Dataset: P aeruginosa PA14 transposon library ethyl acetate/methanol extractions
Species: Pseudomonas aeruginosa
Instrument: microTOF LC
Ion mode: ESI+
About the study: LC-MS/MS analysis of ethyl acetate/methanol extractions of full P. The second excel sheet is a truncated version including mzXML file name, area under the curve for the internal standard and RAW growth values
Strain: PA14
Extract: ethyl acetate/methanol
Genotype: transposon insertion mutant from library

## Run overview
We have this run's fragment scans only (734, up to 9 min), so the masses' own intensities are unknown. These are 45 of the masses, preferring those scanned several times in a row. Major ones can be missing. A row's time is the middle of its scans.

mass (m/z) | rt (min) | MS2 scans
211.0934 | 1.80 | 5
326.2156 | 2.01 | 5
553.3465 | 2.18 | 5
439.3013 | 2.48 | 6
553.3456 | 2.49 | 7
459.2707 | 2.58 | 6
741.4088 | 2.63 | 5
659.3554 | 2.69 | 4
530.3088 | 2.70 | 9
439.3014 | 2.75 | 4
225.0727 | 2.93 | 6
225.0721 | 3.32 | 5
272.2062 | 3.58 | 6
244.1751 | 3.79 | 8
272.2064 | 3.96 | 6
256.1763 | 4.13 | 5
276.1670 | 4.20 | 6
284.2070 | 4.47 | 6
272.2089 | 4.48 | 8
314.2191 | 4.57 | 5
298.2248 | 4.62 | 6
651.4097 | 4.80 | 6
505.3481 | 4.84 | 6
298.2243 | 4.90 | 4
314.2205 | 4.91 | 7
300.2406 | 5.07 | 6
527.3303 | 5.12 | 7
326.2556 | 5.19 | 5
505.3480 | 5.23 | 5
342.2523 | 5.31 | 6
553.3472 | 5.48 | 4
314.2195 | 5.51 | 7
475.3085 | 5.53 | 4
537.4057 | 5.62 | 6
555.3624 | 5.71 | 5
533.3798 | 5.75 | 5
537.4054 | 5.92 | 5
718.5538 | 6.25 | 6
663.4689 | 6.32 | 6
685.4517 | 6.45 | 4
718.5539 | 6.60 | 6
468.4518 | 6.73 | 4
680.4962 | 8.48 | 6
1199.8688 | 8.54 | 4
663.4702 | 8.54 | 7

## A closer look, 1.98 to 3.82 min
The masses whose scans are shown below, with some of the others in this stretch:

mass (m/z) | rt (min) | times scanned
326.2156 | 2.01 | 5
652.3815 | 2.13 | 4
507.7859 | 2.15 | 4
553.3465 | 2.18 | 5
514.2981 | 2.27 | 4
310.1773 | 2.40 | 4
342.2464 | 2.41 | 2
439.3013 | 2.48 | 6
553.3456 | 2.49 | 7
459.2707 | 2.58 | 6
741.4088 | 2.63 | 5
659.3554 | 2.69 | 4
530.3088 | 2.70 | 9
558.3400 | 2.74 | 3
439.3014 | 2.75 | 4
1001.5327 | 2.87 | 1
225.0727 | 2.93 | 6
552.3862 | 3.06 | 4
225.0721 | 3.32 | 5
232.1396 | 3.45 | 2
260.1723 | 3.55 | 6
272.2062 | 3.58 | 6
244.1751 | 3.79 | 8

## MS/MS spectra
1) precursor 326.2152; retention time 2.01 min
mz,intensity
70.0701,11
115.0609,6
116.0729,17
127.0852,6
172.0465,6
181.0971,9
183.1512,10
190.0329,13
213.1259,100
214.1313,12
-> Tentative composition C21H28NO2+. This scan alone may not settle the call. Estimated probability 0.72.
Peak formulas, by exact mass: 213.1259 = C15H17O+

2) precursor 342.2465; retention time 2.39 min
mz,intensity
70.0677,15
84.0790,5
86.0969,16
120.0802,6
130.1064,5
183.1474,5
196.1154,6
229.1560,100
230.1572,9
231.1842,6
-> Tentative composition C22H32NO2+. This scan alone may not settle the call. Estimated probability 0.66.
Peak formulas, by exact mass: 84.0790 = C5H10N+; 86.0969 = C5H12N+; 120.0802 = C8H10N+; 229.1560 = C16H21O+

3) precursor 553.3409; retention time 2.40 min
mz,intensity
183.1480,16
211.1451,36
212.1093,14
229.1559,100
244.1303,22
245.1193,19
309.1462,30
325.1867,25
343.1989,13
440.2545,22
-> Tentative composition C26H45N6O7+. This scan alone may not settle the call. Estimated probability 0.62.
Peak formulas, by exact mass: 183.1480 = C10H19N2O+; 211.1451 = C11H19N2O2+; 212.1093 = C14H14NO+; 309.1462 = C15H21N2O5+
Candidates for C26H44N6O7 [M+H]+, with the chance of each: CC(C)CC(N)C(=O)N1CCCC1C(=O)NC(C(=O)N1CCCC1C(=O)NC(CCC(N)=O)C(=O)O)C(C)C (0.26); CCC(C)C(N)C(=O)N1CCCC1C(=O)NC(C(=O)N1CCCC1C(=O)NC(CCC(N)=O)C(=O)O)C(C)C (in silico) (0.03); not listed (0.71)

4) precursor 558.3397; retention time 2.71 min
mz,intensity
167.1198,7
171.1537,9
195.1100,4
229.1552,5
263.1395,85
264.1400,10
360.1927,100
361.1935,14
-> Tentative composition C28H44N7O5+. This ion alone may not settle the call. Estimated probability 0.69.
Peak formulas, by exact mass: 167.1198 = C9H15N2O+; 195.1100 = C5H15N4O4+; 229.1552 = C11H21N2O3+; 263.1395 = C14H19N2O3+; 360.1927 = C19H26N3O4+

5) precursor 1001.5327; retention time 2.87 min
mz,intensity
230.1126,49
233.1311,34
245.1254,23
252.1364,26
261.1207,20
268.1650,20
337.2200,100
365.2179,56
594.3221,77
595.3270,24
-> Tentative composition C47H73N10O14+. The call may need more than this one scan. Estimated probability 0.60.
Candidates for C47H72N10O14 [M+H]+, with the chance of each: CC(C)CC(NC(=O)C(NC(=O)C1CCCN1C(=O)C(CCC(=O)O)NC(=O)C(CCC(N)=O)NC(=O)C(N)Cc1ccc(O)cc1)C(C)C)C(=O)NCC(=O)N1CCCC1C(=O)NC(C(=O)O)C(C)C (0.23); not listed (0.77)

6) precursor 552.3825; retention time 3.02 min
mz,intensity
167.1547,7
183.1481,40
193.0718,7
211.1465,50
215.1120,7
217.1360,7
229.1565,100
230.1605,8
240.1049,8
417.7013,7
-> C28H50N5O6+; most likely C28H49N5O6 as [M+H]+. No structure assigned. This scan alone may not settle the call. Estimated probability 0.74.
Peak formulas, by exact mass: 167.1547 = C10H19N2+; 183.1481 = C10H19N2O+; 215.1120 = C8H15N4O3+; 217.1360 = C13H17N2O+
Candidates for C28H49N5O6 [M+H]+, with the chance of each: CCC(C)C(N)C(=O)N1CCCC1C(=O)NC(C(=O)N1CCCC1C(=O)NC(C(=O)O)C(C)CC)C(C)CC (in silico) (0.11); CC(C)CC(N)C(=O)N1CCCC1C(=O)NC(CC(C)C)C(=O)N1CCCC1C(=O)NC(CC(C)C)C(=O)O (0.04); not listed (0.85)

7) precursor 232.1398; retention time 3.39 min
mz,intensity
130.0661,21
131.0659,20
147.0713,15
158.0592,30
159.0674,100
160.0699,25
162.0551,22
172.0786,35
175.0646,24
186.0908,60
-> Likely calcium adduct ion: CaC13H22N+. This scan alone may not settle the call. Estimated probability 0.61.

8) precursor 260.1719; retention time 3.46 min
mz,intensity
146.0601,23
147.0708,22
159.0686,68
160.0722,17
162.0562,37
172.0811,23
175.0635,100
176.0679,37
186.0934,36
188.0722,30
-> Likely calcium adduct ion: CaC15H26N+. Estimated probability 0.82.

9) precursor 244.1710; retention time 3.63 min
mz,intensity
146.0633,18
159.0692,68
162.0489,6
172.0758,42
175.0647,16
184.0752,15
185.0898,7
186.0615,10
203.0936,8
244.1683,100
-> Tentative composition C16H22NO+. This scan alone may not settle the call. Estimated probability 0.75.
Peak formulas, by exact mass: 172.0758 = C11H10NO+ loss of C5H12; 244.1683 = C16H22NO+ (precursor)

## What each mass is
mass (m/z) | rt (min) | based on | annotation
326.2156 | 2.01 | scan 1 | tentatively C21H28NO2+
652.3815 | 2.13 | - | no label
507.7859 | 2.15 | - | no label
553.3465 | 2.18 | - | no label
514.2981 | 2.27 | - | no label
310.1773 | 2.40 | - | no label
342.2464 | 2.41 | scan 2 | tentatively C22H32NO2+
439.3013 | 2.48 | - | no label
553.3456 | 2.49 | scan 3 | tentatively C26H45N6O7+
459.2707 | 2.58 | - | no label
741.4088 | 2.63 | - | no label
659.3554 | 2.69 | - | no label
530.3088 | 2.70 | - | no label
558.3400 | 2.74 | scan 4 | tentatively C28H44N7O5+
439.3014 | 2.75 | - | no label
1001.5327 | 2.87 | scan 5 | tentatively C47H73N10O14+
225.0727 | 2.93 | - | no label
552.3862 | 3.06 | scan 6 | probably C28H49N5O6 [M+H]+
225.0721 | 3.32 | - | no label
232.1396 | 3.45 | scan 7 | probably a calcium adduct ion
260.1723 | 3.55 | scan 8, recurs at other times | probably a calcium adduct ion (perhaps background, or a peak's tail)
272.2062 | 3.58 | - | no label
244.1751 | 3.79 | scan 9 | tentatively C16H22NO+